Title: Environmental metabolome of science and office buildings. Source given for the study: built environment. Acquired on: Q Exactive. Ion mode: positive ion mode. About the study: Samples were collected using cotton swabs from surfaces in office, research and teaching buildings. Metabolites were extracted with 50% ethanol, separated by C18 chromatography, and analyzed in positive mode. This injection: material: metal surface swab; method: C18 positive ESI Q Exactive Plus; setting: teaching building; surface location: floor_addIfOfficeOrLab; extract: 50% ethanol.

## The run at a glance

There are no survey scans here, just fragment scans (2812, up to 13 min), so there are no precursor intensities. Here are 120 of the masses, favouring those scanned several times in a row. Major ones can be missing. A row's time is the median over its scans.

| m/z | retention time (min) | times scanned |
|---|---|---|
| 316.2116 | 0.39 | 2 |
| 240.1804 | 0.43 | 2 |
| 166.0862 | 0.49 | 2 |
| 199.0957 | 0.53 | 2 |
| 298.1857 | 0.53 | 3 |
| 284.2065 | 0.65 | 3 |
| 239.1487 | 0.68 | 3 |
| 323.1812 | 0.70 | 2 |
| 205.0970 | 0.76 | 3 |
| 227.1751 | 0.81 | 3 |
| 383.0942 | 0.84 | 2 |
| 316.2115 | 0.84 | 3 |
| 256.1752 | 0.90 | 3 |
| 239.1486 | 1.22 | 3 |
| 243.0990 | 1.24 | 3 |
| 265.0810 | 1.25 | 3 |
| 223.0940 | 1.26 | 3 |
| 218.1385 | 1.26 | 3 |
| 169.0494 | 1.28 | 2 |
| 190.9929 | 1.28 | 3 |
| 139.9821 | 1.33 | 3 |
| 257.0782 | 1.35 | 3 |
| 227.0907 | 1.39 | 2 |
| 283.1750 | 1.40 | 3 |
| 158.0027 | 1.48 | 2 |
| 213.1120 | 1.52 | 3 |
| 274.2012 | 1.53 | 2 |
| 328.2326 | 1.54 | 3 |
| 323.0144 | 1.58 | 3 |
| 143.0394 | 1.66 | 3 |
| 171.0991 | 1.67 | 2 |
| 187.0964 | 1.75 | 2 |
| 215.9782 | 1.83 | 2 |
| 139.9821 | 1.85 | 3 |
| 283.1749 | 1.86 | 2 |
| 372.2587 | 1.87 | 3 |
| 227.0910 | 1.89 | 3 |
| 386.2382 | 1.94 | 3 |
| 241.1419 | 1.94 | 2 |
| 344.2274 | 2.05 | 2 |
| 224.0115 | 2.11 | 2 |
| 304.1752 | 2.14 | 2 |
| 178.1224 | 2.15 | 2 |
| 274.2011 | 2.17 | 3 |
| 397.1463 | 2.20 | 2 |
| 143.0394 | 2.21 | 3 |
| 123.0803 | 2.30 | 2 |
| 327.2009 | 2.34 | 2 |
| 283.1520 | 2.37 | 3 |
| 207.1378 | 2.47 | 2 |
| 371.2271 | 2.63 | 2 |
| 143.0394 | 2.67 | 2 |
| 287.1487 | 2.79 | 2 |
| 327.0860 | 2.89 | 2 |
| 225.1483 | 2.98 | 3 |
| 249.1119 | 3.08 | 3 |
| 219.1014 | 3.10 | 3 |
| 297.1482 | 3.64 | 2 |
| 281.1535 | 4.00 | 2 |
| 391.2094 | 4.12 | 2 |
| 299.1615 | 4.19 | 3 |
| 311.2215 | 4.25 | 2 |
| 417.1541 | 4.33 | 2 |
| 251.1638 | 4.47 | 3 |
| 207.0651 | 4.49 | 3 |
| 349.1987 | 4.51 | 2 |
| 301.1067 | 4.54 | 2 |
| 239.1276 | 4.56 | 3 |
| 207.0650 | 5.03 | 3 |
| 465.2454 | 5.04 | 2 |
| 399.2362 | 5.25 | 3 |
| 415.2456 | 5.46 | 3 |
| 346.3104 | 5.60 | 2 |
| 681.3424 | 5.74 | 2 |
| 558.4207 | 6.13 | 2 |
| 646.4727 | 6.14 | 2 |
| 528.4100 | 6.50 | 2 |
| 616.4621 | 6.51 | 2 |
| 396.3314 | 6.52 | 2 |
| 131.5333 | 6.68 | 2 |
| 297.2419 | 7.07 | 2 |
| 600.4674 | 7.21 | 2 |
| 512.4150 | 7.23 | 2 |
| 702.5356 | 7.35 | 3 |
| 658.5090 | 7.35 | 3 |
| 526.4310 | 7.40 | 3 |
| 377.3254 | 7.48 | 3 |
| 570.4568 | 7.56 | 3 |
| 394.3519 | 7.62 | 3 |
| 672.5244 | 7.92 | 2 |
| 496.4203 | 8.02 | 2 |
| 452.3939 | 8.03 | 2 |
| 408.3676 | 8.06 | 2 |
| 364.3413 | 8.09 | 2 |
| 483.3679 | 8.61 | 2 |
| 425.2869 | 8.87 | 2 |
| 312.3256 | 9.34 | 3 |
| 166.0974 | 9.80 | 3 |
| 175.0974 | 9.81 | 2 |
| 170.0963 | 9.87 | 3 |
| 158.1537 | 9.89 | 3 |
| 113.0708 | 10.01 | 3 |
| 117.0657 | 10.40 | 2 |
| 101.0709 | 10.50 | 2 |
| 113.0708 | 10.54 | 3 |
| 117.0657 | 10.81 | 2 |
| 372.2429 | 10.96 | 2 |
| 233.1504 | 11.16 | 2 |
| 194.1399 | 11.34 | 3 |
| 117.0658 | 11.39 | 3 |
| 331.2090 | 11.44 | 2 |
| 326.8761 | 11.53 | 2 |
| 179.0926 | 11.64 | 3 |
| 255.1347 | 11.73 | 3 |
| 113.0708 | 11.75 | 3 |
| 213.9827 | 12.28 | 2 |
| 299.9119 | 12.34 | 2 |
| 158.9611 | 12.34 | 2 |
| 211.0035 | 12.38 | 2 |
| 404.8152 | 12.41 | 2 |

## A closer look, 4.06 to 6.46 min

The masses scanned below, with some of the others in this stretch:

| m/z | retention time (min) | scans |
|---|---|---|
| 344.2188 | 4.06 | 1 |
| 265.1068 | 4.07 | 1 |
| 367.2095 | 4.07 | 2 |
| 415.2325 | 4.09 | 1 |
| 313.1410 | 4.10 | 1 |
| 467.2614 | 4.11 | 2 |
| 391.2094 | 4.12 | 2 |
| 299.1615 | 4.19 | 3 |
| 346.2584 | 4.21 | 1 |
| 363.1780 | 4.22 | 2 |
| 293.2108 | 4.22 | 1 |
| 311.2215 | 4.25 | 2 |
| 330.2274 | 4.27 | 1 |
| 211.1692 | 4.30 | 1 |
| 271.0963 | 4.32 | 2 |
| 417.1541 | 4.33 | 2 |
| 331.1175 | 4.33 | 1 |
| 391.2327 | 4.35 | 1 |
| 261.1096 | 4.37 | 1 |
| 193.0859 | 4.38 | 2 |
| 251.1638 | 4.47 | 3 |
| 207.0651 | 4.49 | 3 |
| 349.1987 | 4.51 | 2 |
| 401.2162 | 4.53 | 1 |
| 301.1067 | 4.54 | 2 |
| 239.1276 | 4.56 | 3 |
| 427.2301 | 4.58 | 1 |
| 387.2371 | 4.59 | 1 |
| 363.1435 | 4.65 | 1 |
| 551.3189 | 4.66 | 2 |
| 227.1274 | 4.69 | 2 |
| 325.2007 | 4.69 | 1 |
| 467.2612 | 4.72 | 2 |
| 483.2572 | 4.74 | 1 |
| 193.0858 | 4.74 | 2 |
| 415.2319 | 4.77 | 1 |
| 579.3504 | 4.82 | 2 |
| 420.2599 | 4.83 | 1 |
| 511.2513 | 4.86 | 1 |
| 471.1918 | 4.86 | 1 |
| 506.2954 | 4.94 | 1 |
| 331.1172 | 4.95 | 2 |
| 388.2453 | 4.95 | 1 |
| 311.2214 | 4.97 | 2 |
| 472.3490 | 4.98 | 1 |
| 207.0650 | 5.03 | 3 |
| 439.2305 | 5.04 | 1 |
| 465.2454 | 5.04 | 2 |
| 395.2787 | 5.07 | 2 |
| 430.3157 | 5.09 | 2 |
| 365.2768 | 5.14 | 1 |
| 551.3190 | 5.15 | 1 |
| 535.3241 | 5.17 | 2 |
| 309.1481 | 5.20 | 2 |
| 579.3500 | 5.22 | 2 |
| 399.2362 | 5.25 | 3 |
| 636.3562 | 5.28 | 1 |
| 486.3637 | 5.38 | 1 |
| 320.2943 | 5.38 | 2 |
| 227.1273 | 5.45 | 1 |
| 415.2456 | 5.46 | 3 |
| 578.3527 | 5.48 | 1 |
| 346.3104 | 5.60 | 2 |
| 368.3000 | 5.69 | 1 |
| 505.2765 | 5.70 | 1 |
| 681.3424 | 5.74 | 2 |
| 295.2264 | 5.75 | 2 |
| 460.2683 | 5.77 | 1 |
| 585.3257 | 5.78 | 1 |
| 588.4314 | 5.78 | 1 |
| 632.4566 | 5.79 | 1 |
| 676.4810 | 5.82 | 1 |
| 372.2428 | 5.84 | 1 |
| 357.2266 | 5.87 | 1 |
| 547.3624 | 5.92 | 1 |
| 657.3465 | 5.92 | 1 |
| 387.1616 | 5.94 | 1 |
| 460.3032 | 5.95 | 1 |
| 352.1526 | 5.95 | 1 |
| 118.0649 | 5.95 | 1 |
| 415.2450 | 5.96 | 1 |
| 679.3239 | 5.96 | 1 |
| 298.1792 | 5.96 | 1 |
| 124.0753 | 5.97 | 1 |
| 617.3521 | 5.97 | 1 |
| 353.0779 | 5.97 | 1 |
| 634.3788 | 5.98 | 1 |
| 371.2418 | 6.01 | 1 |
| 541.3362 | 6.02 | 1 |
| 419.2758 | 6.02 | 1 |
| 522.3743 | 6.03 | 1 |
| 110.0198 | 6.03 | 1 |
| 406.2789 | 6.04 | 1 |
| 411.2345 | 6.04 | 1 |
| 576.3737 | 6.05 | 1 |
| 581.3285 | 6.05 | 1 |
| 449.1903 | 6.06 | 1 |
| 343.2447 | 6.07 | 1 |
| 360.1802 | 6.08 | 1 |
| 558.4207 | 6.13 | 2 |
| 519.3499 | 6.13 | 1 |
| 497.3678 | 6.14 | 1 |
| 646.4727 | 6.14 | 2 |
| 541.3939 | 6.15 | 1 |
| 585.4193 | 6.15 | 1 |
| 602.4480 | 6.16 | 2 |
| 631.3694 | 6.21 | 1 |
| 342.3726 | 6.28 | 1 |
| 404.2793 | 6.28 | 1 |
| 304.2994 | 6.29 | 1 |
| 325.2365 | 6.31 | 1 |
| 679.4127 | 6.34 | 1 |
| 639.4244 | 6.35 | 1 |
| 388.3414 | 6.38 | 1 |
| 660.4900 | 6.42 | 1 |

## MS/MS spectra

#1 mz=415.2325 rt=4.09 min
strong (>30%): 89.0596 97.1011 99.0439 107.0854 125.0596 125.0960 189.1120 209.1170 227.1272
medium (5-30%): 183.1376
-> Composition C21H35O8+; not identified further. A better scan would help confirm this.
Annotated peaks:
  m/z 227.1272 C12H19O4+
  m/z 209.1170 C12H17O3+
  m/z 189.1120 C9H17O4+
  m/z 183.1376 C11H19O2+
  m/z 125.0960 C8H13O+
  m/z 125.0596 C7H9O2+
  m/z 107.0854 C8H11+
  m/z 99.0439 C5H7O2+
  m/z 97.1011 C7H13+
  m/z 89.0596 C4H9O2+

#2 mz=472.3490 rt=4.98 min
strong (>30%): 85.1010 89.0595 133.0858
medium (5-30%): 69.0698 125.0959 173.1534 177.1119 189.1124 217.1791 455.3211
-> Likely formula C22H46O9 ([M+NH4]+, ion C22H50NO9+).
Chance of each structure for C22H46O9 [M+NH4]+:
  CCCCCCOCCOCCOCCOCCOCCOCCOCCOCCO: 18%
  CCC(C)CCOCCOCCOCCOCCOCCOCCOCCOCCO: 8%
  something else: 74%
Annotated peaks:
  m/z 455.3211 C22H47O9+ (loss of NH3)
  m/z 217.1791 C12H25O3+
  m/z 189.1124 C9H17O4+
  m/z 177.1119 C8H17O4+
  m/z 173.1534 C10H21O2+
  m/z 133.0858 C6H13O3+
  m/z 125.0959 C8H13O+
  m/z 89.0595 C4H9O2+
  m/z 85.1010 C6H13+
  m/z 69.0698 C5H9+

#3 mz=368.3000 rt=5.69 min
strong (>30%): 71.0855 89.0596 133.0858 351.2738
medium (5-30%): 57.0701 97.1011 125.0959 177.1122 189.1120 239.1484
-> Likely formula C18H38O6 ([M+NH4]+, ion C18H42NO6+). Class: Organooxygen compounds.
Chance of each structure for C18H38O6 [M+NH4]+:
  3,6,9,12,15-Pentaoxatricosan-1-ol, CCCCCCCCOCCOCCOCCOCCOCCO: 29%
  CCC(C)CCCCOCCOCCOCCOCCOCCO: 11%
  something else: 60%
Annotated peaks:
  m/z 351.2738 C18H39O6+ (loss of NH3)
  m/z 239.1484 C10H23O6+
  m/z 189.1120 C9H17O4+
  m/z 177.1122 C8H17O4+
  m/z 133.0858 C6H13O3+
  m/z 125.0959 C8H13O+
  m/z 97.1011 C7H13+
  m/z 89.0596 C4H9O2+
  m/z 71.0855 C5H11+
  m/z 57.0701 C4H9+

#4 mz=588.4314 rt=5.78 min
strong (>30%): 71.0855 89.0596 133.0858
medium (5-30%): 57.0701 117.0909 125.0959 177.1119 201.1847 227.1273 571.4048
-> Likely formula C28H58O11 ([M+NH4]+, ion C28H62NO11+). Class: Organooxygen compounds.
Chance of each structure for C28H58O11 [M+NH4]+:
  CCCCCCCCOCCOCCOCCOCCOCCOCCOCCOCCOCCOCCO: 43%
  something else: 57%
Annotated peaks:
  m/z 571.4048 C28H59O11+ (loss of NH3)
  m/z 227.1273 C12H19O4+
  m/z 201.1847 C12H25O2+
  m/z 177.1119 C8H17O4+
  m/z 133.0858 C6H13O3+
  m/z 125.0959 C8H13O+
  m/z 117.0909 C6H13O2+
  m/z 89.0596 C4H9O2+
  m/z 71.0855 C5H11+
  m/z 57.0701 C4H9+

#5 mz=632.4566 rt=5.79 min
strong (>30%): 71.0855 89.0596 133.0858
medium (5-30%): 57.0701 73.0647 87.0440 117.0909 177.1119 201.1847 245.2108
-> Composition C30H66NO12+; not identified further. Class: Organooxygen compounds.
Annotated peaks:
  m/z 245.2108 C14H29O3+
  m/z 201.1847 C12H25O2+
  m/z 177.1119 C8H17O4+
  m/z 133.0858 C6H13O3+
  m/z 117.0909 C6H13O2+
  m/z 89.0596 C4H9O2+
  m/z 87.0440 C4H7O2+
  m/z 73.0647 C4H9O+
  m/z 71.0855 C5H11+
  m/z 57.0701 C4H9+

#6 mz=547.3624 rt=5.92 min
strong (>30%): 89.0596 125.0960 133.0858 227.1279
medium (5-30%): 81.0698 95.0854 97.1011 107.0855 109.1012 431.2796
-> The ion is best explained as C32H51O7+.
Annotated peaks:
  m/z 431.2796 C26H39O5+
  m/z 227.1279 C12H19O4+
  m/z 125.0960 C8H13O+
  m/z 109.1012 C8H13+
  m/z 107.0855 C8H11+
  m/z 97.1011 C7H13+
  m/z 95.0854 C7H11+
  m/z 81.0698 C6H9+

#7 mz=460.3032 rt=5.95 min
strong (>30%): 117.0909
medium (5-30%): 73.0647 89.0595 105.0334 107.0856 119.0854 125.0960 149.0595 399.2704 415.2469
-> Fragments with one fitting formula: 125.0960 C8H13O+, 119.0854 C9H11+, 117.0909 C6H13O2+, 107.0856 C8H11+, 89.0595 C4H9O2+, 73.0647 C4H9O+. No formula scored well. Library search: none.

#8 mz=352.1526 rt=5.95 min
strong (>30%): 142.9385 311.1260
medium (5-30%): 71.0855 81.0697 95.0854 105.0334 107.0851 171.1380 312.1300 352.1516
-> Fragments with one fitting formula: 171.1380 C10H19O2+, 107.0851 C8H11+, 95.0854 C7H11+, 81.0697 C6H9+, 71.0855 C5H11+. Candidate ion formulas, none certain: C15H31NO2PS2+, score 0.18. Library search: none.

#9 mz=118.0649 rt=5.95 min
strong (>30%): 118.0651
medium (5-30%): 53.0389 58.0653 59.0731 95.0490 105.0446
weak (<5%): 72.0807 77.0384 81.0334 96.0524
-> Composition C8H8N+; not identified further.

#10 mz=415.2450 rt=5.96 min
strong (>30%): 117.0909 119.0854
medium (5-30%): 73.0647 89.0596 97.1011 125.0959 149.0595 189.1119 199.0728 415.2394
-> Likely formula C18H39O8P ([M+H]+, ion C18H40O8P+). A better scan would help confirm this.
Chance of each structure for C18H39O8P [M+H]+:
  bis(2-butoxyethyl) 2-(4-hydroxybutoxy)ethyl phosphate, CCCCOCCOP(=O)(OCCOCCCC)OCCOCCCCO: 19%
  something else: 81%
Annotated peaks:
  m/z 199.0728 C6H16O5P+
  m/z 189.1119 C9H17O4+
  m/z 149.0595 C9H9O2+
  m/z 125.0959 C8H13O+
  m/z 119.0854 C9H11+
  m/z 117.0909 C6H13O2+
  m/z 97.1011 C7H13+
  m/z 89.0596 C4H9O2+
  m/z 73.0647 C4H9O+

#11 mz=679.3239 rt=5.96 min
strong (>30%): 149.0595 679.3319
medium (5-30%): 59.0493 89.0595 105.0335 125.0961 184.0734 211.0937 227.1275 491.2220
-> Fragments with one fitting formula: 125.0961 C8H13O+, 89.0595 C4H9O2+, 59.0493 C3H7O+. No formula scored well. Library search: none.

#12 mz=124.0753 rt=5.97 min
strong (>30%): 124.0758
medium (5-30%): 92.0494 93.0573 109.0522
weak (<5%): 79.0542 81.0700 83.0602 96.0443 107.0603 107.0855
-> Level 3: C7H9NO | [M+H]+ | 4-Methoxyaniline or isomer | COc1ccc(N)cc1. (Benzenoids > Phenol ethers).
Annotated peaks:
  m/z 124.0758 C7H10NO+ (precursor)
  m/z 109.0522 C6H7NO+•
  m/z 93.0573 C6H7N+•
  m/z 92.0494 C6H6N+ (loss of CH4O)
  m/z 79.0542 C6H7+ (loss of CH3NO)

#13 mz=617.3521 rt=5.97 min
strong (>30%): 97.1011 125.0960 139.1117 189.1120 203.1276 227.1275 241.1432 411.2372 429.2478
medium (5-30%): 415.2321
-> Tentative composition C31H53O12+.
Annotated peaks:
  m/z 429.2478 C22H37O8+
  m/z 415.2321 C21H35O8+
  m/z 411.2372 C22H35O7+
  m/z 241.1432 C13H21O4+
  m/z 227.1275 C12H19O4+
  m/z 203.1276 C10H19O4+
  m/z 189.1120 C9H17O4+
  m/z 139.1117 C9H15O+
  m/z 125.0960 C8H13O+
  m/z 97.1011 C7H13+

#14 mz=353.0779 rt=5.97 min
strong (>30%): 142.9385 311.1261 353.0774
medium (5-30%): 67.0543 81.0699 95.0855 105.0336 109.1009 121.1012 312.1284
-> Likely formula C18H18O5 ([M+K]+, ion C18H18KO5+). A better scan would help confirm this.
Annotated peaks:
  m/z 353.0774 C18H18KO5+ (precursor)
  m/z 142.9385 C2KO5+
  m/z 121.1012 C9H13+
  m/z 109.1009 C8H13+
  m/z 105.0336 C7H5O+
  m/z 95.0855 C7H11+
  m/z 81.0699 C6H9+
  m/z 67.0543 C5H7+

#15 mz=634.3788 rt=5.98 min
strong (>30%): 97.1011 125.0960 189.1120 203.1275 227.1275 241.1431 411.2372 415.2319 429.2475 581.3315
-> Tentative composition C31H56NO12+.
Annotated peaks:
  m/z 581.3315 C31H49O10+ (loss of 2 H2O + NH3)
  m/z 429.2475 C22H37O8+
  m/z 415.2319 C21H35O8+
  m/z 411.2372 C22H35O7+
  m/z 241.1431 C13H21O4+
  m/z 227.1275 C12H19O4+
  m/z 203.1275 C10H19O4+
  m/z 189.1120 C9H17O4+
  m/z 125.0960 C8H13O+
  m/z 97.1011 C7H13+

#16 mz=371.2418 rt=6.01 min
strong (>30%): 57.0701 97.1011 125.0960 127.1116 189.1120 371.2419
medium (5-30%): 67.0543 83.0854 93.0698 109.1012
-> Tentative composition C20H35O6+.
Annotated peaks:
  m/z 371.2419 C20H35O6+ (precursor)
  m/z 189.1120 C9H17O4+
  m/z 127.1116 C8H15O+
  m/z 125.0960 C8H13O+
  m/z 109.1012 C8H13+
  m/z 97.1011 C7H13+
  m/z 93.0698 C7H9+
  m/z 83.0854 C6H11+
  m/z 67.0543 C5H7+
  m/z 57.0701 C4H9+

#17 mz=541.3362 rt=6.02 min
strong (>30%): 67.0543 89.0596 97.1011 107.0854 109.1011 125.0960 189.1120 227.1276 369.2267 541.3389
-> Tentative composition C29H49O9+. A better scan would help confirm this.
Annotated peaks:
  m/z 541.3389 C29H49O9+ (precursor)
  m/z 369.2267 C20H33O6+
  m/z 227.1276 C12H19O4+
  m/z 189.1120 C9H17O4+
  m/z 125.0960 C8H13O+
  m/z 109.1011 C8H13+
  m/z 107.0854 C8H11+
  m/z 97.1011 C7H13+
  m/z 89.0596 C4H9O2+
  m/z 67.0543 C5H7+

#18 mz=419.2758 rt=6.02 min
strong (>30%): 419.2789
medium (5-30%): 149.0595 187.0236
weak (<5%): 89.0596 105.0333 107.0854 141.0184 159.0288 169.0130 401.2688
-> Fragments with one fitting formula: 159.0288 C6H7O5+, 141.0184 C6H5O4+, 107.0854 C8H11+, 89.0596 C4H9O2+. No formula scored well. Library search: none.

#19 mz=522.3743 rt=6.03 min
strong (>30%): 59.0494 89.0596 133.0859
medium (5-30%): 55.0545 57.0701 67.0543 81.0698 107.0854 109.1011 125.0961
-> Fragments with one fitting formula: 133.0859 C6H13O3+, 125.0961 C8H13O+, 109.1011 C8H13+, 107.0854 C8H11+, 89.0596 C4H9O2+, 81.0698 C6H9+, 67.0543 C5H7+, 59.0494 C3H7O+, 57.0701 C4H9+, 55.0545 C4H7+. Candidate ion formulas, none certain: C25H52N3O8+, score 0.09. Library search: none.

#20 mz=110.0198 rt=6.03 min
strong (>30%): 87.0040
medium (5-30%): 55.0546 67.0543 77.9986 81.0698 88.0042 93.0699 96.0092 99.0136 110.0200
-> No formula scored well. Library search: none.

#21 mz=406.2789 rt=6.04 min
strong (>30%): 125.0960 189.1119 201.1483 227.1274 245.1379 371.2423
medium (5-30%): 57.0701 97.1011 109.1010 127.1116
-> Tentative composition C20H40NO7+.
Annotated peaks:
  m/z 371.2423 C20H35O6+ (loss of H2O + NH3)
  m/z 245.1379 C12H21O5+
  m/z 201.1483 C11H21O3+
  m/z 189.1119 C9H17O4+
  m/z 127.1116 C8H15O+
  m/z 125.0960 C8H13O+
  m/z 109.1010 C8H13+
  m/z 97.1011 C7H13+
  m/z 57.0701 C4H9+

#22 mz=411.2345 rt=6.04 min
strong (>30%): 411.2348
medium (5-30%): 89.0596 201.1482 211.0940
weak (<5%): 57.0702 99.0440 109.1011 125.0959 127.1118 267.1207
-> Tentative composition C20H36NaO7+.
Annotated peaks:
  m/z 411.2348 C20H36NaO7+ (precursor)
  m/z 267.1207 C12H20NaO5+
  m/z 211.0940 C9H16NaO4+
  m/z 201.1482 C11H21O3+
  m/z 127.1118 C8H15O+
  m/z 125.0959 C8H13O+
  m/z 109.1011 C8H13+
  m/z 99.0440 C5H7O2+
  m/z 89.0596 C4H9O2+
  m/z 57.0702 C4H9+

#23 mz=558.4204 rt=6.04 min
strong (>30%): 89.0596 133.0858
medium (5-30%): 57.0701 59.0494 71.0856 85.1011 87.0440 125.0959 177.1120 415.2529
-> Composition C27H60NO10+; not identified further. Class: Organooxygen compounds.
Annotated peaks:
  m/z 415.2529 C18H39O10+
  m/z 177.1120 C8H17O4+
  m/z 133.0858 C6H13O3+
  m/z 125.0959 C8H13O+
  m/z 89.0596 C4H9O2+
  m/z 87.0440 C4H7O2+
  m/z 85.1011 C6H13+
  m/z 71.0856 C5H11+
  m/z 59.0494 C3H7O+
  m/z 57.0701 C4H9+

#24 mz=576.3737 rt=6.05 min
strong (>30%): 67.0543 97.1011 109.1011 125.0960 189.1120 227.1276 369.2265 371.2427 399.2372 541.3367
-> Tentative composition C29H54NO10+.
Annotated peaks:
  m/z 541.3367 C29H49O9+ (loss of H2O + NH3)
  m/z 399.2372 C21H35O7+
  m/z 371.2427 C20H35O6+
  m/z 369.2265 C20H33O6+
  m/z 227.1276 C12H19O4+
  m/z 189.1120 C9H17O4+
  m/z 125.0960 C8H13O+
  m/z 109.1011 C8H13+
  m/z 97.1011 C7H13+
  m/z 67.0543 C5H7+

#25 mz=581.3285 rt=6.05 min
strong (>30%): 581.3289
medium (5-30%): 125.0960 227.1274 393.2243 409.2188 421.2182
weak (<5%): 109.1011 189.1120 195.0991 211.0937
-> Tentative composition C29H50NaO10+.
Annotated peaks:
  m/z 581.3289 C29H50NaO10+ (precursor)
  m/z 421.2182 C21H34NaO7+
  m/z 409.2188 C20H34NaO7+
  m/z 393.2243 C20H34NaO6+
  m/z 227.1274 C12H19O4+
  m/z 211.0937 C9H16NaO4+
  m/z 195.0991 C9H16NaO3+
  m/z 189.1120 C9H17O4+
  m/z 125.0960 C8H13O+
  m/z 109.1011 C8H13+

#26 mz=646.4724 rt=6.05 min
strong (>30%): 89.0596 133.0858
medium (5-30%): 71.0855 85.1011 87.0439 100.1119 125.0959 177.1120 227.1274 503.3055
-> Tentative composition C31H68NO12+.
Annotated peaks:
  m/z 503.3055 C22H47O12+
  m/z 227.1274 C12H19O4+
  m/z 177.1120 C8H17O4+
  m/z 133.0858 C6H13O3+
  m/z 125.0959 C8H13O+
  m/z 89.0596 C4H9O2+
  m/z 87.0439 C4H7O2+
  m/z 85.1011 C6H13+
  m/z 71.0855 C5H11+

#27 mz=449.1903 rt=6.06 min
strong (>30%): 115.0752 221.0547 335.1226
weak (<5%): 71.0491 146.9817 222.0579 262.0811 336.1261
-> Likely formula C18H35O9P ([M+Na]+, ion C18H35NaO9P+).
Chance of each structure for C18H35O9P [M+Na]+:
  CCCCOCCOP(=O)(OCCOC(=O)CCC)OCCOC(=O)CCC (in silico): 13%
  CCCCOCCOP(=O)(OCCOC(=O)C(C)C)OCCOC(=O)C(C)C (in silico): 6%
  something else: 81%
Annotated peaks:
  m/z 335.1226 C12H25NaO7P+
  m/z 221.0547 C6H15NaO5P+
  m/z 115.0752 C6H11O2+

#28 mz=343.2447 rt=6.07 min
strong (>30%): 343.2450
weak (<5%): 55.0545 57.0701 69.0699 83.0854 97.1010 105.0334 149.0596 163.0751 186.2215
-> Tentative composition C17H36NaO5+. Another ion of the same compound would help confirm this.

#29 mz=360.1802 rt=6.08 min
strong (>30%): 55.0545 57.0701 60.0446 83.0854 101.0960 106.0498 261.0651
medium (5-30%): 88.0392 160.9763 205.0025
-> Tentative composition C20H26NO5+.
Annotated peaks:
  m/z 106.0498 C3H8NO3+
  m/z 101.0960 C6H13O+
  m/z 88.0392 C3H6NO2+
  m/z 83.0854 C6H11+
  m/z 60.0446 C2H6NO+
  m/z 57.0701 C4H9+
  m/z 55.0545 C4H7+

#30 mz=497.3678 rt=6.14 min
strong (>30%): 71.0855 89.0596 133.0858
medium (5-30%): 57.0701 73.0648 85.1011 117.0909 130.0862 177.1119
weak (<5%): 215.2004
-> Composition C25H53O9+; not identified further. Class: Organooxygen compounds.
Annotated peaks:
  m/z 215.2004 C13H27O2+
  m/z 177.1119 C8H17O4+
  m/z 133.0858 C6H13O3+
  m/z 117.0909 C6H13O2+
  m/z 89.0596 C4H9O2+
  m/z 85.1011 C6H13+
  m/z 73.0648 C4H9O+
  m/z 71.0855 C5H11+
  m/z 57.0701 C4H9+

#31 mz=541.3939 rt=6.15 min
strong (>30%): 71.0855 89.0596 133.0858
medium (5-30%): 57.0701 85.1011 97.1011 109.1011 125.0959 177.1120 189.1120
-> Tentatively CCCCCCCCCOCCOCCOCCOCCOCCOCCOCCOCCOCCO or a related isomer (C27H56O10, [M+H]+). Class: Organooxygen compounds.
Chance of each structure for C27H56O10 [M+H]+:
  CCCCCCCCCOCCOCCOCCOCCOCCOCCOCCOCCOCCO: 41%
  something else: 59%
Annotated peaks:
  m/z 189.1120 C9H17O4+
  m/z 177.1120 C8H17O4+
  m/z 133.0858 C6H13O3+
  m/z 125.0959 C8H13O+
  m/z 109.1011 C8H13+
  m/z 97.1011 C7H13+
  m/z 89.0596 C4H9O2+
  m/z 85.1011 C6H13+
  m/z 71.0855 C5H11+
  m/z 57.0701 C4H9+

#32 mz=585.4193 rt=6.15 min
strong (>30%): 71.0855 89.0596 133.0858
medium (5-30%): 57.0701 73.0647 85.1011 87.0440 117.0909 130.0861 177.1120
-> Composition C29H61O11+; not identified further. Class: Organooxygen compounds.
Annotated peaks:
  m/z 177.1120 C8H17O4+
  m/z 133.0858 C6H13O3+
  m/z 117.0909 C6H13O2+
  m/z 89.0596 C4H9O2+
  m/z 87.0440 C4H7O2+
  m/z 85.1011 C6H13+
  m/z 73.0647 C4H9O+
  m/z 71.0855 C5H11+
  m/z 57.0701 C4H9+

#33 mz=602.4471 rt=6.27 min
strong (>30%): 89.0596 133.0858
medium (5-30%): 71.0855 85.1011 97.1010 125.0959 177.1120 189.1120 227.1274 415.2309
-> Likely formula C29H60O11 ([M+NH4]+, ion C29H64NO11+). Class: Organooxygen compounds.
Chance of each structure for C29H60O11 [M+NH4]+:
  CCCCCCCCCOCCOCCOCCOCCOCCOCCOCCOCCOCCOCCO: 49%
  something else: 51%
Annotated peaks:
  m/z 227.1274 C12H19O4+
  m/z 189.1120 C9H17O4+
  m/z 177.1120 C8H17O4+
  m/z 133.0858 C6H13O3+
  m/z 125.0959 C8H13O+
  m/z 97.1010 C7H13+
  m/z 89.0596 C4H9O2+
  m/z 85.1011 C6H13+
  m/z 71.0855 C5H11+

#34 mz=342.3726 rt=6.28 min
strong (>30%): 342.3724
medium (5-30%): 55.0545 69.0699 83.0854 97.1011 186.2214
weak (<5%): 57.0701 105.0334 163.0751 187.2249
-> Composition C22H48NO+; not identified further.
Annotated peaks:
  m/z 342.3724 C22H48NO+ (precursor)
  m/z 186.2214 C12H28N+
  m/z 97.1011 C7H13+
  m/z 83.0854 C6H11+
  m/z 69.0699 C5H9+
  m/z 57.0701 C4H9+
  m/z 55.0545 C4H7+

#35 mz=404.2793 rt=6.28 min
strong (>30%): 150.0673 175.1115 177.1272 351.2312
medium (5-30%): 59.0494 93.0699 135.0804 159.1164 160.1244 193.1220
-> Composition C24H38NO4+; not identified further.
Annotated peaks:
  m/z 351.2312 C24H31O2+ (loss of 2 H2O + NH3)
  m/z 193.1220 C12H17O2+
  m/z 177.1272 C12H17O+
  m/z 175.1115 C12H15O+
  m/z 160.1244 C12H16+•
  m/z 159.1164 C12H15+
  m/z 150.0673 C9H10O2+•
  m/z 135.0804 C9H11O+
  m/z 93.0699 C7H9+
  m/z 59.0494 C3H7O+

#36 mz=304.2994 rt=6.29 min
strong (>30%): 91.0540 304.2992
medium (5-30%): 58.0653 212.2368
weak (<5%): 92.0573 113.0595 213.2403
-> Composition C21H38N+; not identified further. Class: Benzene and substituted derivatives.
Annotated peaks:
  m/z 304.2992 C21H38N+ (precursor)
  m/z 212.2368 C14H30N+ (loss of C7H8)
  m/z 91.0540 C7H7+
  m/z 58.0653 C3H8N+

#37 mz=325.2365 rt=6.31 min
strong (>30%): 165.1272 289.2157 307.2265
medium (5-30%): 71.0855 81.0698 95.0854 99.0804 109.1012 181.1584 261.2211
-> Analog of FA 18:2;O; mass difference +27.9949, +CO. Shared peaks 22, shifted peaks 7. Formula C19H32O4, [M+H]+. Treat the relationship as a lead only.
Annotated peaks:
  m/z 307.2265 C19H31O3+ (loss of H2O)
  m/z 289.2157 C19H29O2+ (loss of 2 H2O)
  m/z 261.2211 C18H29O+ (loss of CH2O2 + H2O)
  m/z 181.1584 C12H21O+
  m/z 165.1272 C11H17O+
  m/z 109.1012 C8H13+
  m/z 99.0804 C6H11O+
  m/z 95.0854 C7H11+
  m/z 81.0698 C6H9+

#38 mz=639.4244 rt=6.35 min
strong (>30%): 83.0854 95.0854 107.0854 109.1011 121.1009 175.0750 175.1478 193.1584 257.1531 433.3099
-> Best formula C39H58O7 as [M+H]+; not identified further.
Annotated peaks:
  m/z 433.3099 C30H41O2+
  m/z 257.1531 C17H21O2+
  m/z 193.1584 C13H21O+
  m/z 175.1478 C13H19+
  m/z 175.0750 C11H11O2+
  m/z 121.1009 C9H13+
  m/z 109.1011 C8H13+
  m/z 107.0854 C8H11+
  m/z 95.0854 C7H11+
  m/z 83.0854 C6H11+

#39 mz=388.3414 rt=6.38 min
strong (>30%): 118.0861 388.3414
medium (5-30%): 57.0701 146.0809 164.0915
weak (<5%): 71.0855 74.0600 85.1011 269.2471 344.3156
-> Composition C22H46NO4+; not identified further. Class: Carboxylic acids and derivatives.
Chance of each structure for C22H45NO4 [M]+:
  carboxymethyl-hexadecyl-bis(2-hydroxyethyl)azanium, CCCCCCCCCCCCCCCC[N+](CCO)(CCO)CC(=O)[O-]: 34%
  something else: 66%
Annotated peaks:
  m/z 388.3414 C22H46NO4+ (precursor)
  m/z 344.3156 C20H42NO3+ (loss of C2H4O)
  m/z 269.2471 C17H33O2+
  m/z 164.0915 C6H14NO4+
  m/z 146.0809 C6H12NO3+
  m/z 118.0861 C5H12NO2+
  m/z 85.1011 C6H13+
  m/z 74.0600 C3H8NO+
  m/z 71.0855 C5H11+
  m/z 57.0701 C4H9+

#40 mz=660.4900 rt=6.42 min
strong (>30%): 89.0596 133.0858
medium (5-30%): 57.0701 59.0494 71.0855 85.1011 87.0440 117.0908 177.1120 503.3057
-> Likely formula C32H66O12 ([M+NH4]+, ion C32H70NO12+). Class: Organooxygen compounds.
Chance of each structure for C32H66O12 [M+NH4]+:
  CCCCCCCCOCC(C)OCC(C)OCCOCCOCCOCCOCCOCCOCCOCCOCCO (in silico): 15%
  CCCCCCCCCCOCCOCCOCCOCCOCCOCCOCCOCCOCCOCCOCCO: 3%
  something else: 82%
Annotated peaks:
  m/z 503.3057 C22H47O12+
  m/z 177.1120 C8H17O4+
  m/z 133.0858 C6H13O3+
  m/z 117.0908 C6H13O2+
  m/z 89.0596 C4H9O2+
  m/z 87.0440 C4H7O2+
  m/z 85.1011 C6H13+
  m/z 71.0855 C5H11+
  m/z 59.0494 C3H7O+
  m/z 57.0701 C4H9+

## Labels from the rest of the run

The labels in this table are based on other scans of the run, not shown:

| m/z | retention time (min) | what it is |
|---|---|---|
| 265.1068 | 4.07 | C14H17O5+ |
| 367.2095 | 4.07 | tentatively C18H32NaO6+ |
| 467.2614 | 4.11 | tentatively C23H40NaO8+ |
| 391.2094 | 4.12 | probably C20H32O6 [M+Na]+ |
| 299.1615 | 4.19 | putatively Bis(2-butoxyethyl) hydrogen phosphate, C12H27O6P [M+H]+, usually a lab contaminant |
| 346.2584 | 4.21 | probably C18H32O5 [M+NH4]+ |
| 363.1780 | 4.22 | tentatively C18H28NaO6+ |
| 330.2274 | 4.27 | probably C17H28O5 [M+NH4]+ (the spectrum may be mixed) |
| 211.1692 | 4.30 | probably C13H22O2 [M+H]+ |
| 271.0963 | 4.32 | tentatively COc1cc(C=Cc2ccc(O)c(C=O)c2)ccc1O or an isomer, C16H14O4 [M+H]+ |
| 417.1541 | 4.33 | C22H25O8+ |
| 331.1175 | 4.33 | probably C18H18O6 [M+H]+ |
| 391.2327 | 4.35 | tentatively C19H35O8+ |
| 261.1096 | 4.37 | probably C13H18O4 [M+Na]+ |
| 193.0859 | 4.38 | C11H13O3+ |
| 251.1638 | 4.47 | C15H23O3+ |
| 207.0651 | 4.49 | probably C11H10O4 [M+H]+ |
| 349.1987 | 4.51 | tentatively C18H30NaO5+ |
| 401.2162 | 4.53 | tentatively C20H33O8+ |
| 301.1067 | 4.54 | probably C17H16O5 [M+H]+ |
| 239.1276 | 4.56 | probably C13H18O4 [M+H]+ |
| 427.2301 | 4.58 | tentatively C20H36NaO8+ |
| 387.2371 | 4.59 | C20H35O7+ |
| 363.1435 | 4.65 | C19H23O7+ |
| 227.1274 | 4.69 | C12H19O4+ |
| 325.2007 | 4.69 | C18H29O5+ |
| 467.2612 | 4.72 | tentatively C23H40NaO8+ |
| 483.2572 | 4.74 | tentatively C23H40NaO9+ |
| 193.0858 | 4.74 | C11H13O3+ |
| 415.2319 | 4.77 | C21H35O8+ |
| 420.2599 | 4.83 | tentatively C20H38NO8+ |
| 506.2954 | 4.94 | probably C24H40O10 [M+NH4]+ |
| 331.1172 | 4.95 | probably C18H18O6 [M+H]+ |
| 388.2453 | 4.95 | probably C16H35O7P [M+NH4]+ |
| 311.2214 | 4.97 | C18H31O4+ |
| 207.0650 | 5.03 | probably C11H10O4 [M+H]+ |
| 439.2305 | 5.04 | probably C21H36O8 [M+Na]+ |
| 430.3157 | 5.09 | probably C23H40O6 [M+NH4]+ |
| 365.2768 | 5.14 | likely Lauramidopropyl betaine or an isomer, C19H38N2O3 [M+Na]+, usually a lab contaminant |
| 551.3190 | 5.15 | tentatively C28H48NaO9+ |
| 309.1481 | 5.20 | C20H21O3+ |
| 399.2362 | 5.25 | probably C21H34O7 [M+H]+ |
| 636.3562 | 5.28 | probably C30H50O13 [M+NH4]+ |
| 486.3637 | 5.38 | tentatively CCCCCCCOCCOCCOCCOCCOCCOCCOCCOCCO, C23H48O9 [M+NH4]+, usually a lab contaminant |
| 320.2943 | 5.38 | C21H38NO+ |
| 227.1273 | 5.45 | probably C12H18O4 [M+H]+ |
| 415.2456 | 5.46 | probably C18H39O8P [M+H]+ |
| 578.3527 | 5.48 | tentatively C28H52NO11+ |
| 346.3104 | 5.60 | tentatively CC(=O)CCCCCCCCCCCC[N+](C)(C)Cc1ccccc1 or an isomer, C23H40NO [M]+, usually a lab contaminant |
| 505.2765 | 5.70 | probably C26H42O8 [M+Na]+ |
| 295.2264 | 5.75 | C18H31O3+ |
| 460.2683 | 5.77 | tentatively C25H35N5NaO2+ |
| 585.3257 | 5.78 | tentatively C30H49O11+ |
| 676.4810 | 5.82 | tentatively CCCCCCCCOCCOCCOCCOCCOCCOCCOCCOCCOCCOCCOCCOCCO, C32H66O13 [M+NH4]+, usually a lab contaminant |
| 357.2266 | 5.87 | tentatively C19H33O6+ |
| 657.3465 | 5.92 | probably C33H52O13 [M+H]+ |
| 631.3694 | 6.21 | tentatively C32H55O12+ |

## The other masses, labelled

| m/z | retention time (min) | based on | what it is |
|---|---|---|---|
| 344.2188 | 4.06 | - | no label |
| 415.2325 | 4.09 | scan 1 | probably C21H35O8+ |
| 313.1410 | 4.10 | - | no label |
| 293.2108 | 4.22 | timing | probably [M+H-2H2O]+ of the molecule that gives 346.2584 (C18H32O5) |
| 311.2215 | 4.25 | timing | probably [M+H-H2O]+ of the molecule that gives 346.2584 (C18H32O5) |
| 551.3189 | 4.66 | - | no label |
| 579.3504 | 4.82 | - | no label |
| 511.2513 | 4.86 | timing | probably [M+Na]+ of the molecule that gives 506.2954 (C24H40O10) |
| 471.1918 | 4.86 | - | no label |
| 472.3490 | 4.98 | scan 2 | probably C22H46O9 [M+NH4]+ |
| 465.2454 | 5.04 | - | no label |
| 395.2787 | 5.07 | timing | probably [M+H-H2O]+ of the molecule that gives 430.3157 (C23H40O6) |
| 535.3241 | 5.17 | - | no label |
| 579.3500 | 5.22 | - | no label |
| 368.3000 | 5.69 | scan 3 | probably C18H38O6 [M+NH4]+, in a PEG-type series, so probably a contaminant |
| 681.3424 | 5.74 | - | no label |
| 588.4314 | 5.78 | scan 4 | probably C28H58O11 [M+NH4]+, in a PEG-type series, so probably a contaminant |
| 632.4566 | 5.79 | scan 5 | C30H66NO12+, in a PEG-type series, so probably a contaminant |
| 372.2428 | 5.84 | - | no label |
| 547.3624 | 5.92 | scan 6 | C32H51O7+ |
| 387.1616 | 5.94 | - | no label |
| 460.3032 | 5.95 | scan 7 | no label |
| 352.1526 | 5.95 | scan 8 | no label |
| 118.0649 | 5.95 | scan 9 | probably C8H8N+ |
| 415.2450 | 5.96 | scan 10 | probably C18H39O8P [M+H]+ |
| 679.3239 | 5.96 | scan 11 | no label |
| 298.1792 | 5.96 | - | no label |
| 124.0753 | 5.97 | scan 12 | tentatively 4-Methoxyaniline or an isomer, C7H9NO [M+H]+ |
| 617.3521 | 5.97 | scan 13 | tentatively C31H53O12+ |
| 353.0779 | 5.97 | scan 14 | probably C18H18O5 [M+K]+ |
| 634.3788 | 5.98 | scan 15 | tentatively C31H56NO12+ |
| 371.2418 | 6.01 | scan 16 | tentatively C20H35O6+ |
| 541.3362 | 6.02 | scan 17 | tentatively C29H49O9+ |
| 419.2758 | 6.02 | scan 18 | no label |
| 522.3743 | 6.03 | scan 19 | no label |
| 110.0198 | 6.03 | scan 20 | no label |
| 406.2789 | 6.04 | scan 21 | tentatively C20H40NO7+ |
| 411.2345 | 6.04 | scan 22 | tentatively C20H36NaO7+ |
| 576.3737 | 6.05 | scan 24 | tentatively C29H54NO10+ |
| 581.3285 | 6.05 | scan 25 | tentatively C29H50NaO10+ |
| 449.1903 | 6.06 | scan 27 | probably C18H35O9P [M+Na]+ |
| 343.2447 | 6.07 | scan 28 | tentatively C17H36NaO5+ |
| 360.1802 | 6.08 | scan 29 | tentatively C20H26NO5+ |
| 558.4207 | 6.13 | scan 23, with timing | probably [M+NH4]+ of the molecule that gives 541.3939 (tentatively CCCCCCCCCOCCOCCOCCOCCOCCOCCOCCOCCOCCO or an isomer), usually a lab contaminant |
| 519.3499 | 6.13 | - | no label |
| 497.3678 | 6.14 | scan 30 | C25H53O9+ |
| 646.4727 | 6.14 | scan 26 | tentatively C31H68NO12+, in a PEG-type series, so probably a contaminant |
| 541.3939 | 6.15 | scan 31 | tentatively CCCCCCCCCOCCOCCOCCOCCOCCOCCOCCOCCOCCO or an isomer, C27H56O10 [M+H]+, usually a lab contaminant |
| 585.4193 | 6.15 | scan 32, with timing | probably [M+H]+ of the molecule that gives 602.4480 (C29H60O11), in a PEG-type series, so probably a contaminant |
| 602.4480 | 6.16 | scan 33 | probably C29H60O11 [M+NH4]+, in a PEG-type series, so probably a contaminant |
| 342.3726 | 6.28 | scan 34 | C22H48NO+ |
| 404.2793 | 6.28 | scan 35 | C24H38NO4+ |
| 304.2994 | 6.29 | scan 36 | C21H38N+ |
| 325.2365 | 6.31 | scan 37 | probably C19H32O4 [M+H]+ |
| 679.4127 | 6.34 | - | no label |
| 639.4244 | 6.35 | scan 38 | probably C39H58O7 [M+H]+ |
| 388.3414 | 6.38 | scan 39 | C22H46NO4+ |
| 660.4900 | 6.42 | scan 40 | probably C32H66O12 [M+NH4]+, in a PEG-type series, so probably a contaminant |

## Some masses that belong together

- At 4.21 min, 3 masses probably come from one molecule, C18H32O5: 346.2584 [M+NH4]+, 311.2215 [M+H-H2O]+ and 293.2108 [M+H-2H2O]+.
- At 4.94 min, 2 masses probably come from one molecule, C24H40O10: 506.2954 [M+NH4]+ and 511.2513 [M+Na]+.
- At 5.09 min, 2 masses probably come from one molecule, C23H40O6: 430.3157 [M+NH4]+ and 395.2787 [M+H-H2O]+.
- At 6.15 min, 2 masses probably come from one molecule, tentatively CCCCCCCCCOCCOCCOCCOCCOCCOCCOCCOCCOCCO or an isomer (C27H56O10), usually a lab contaminant: 541.3939 [M+H]+ and 558.4207 [M+NH4]+.
- At 6.16 min, 2 masses probably come from one molecule, C29H60O11, in a PEG-type series, so probably a contaminant: 602.4480 [M+NH4]+ and 585.4193 [M+H]+.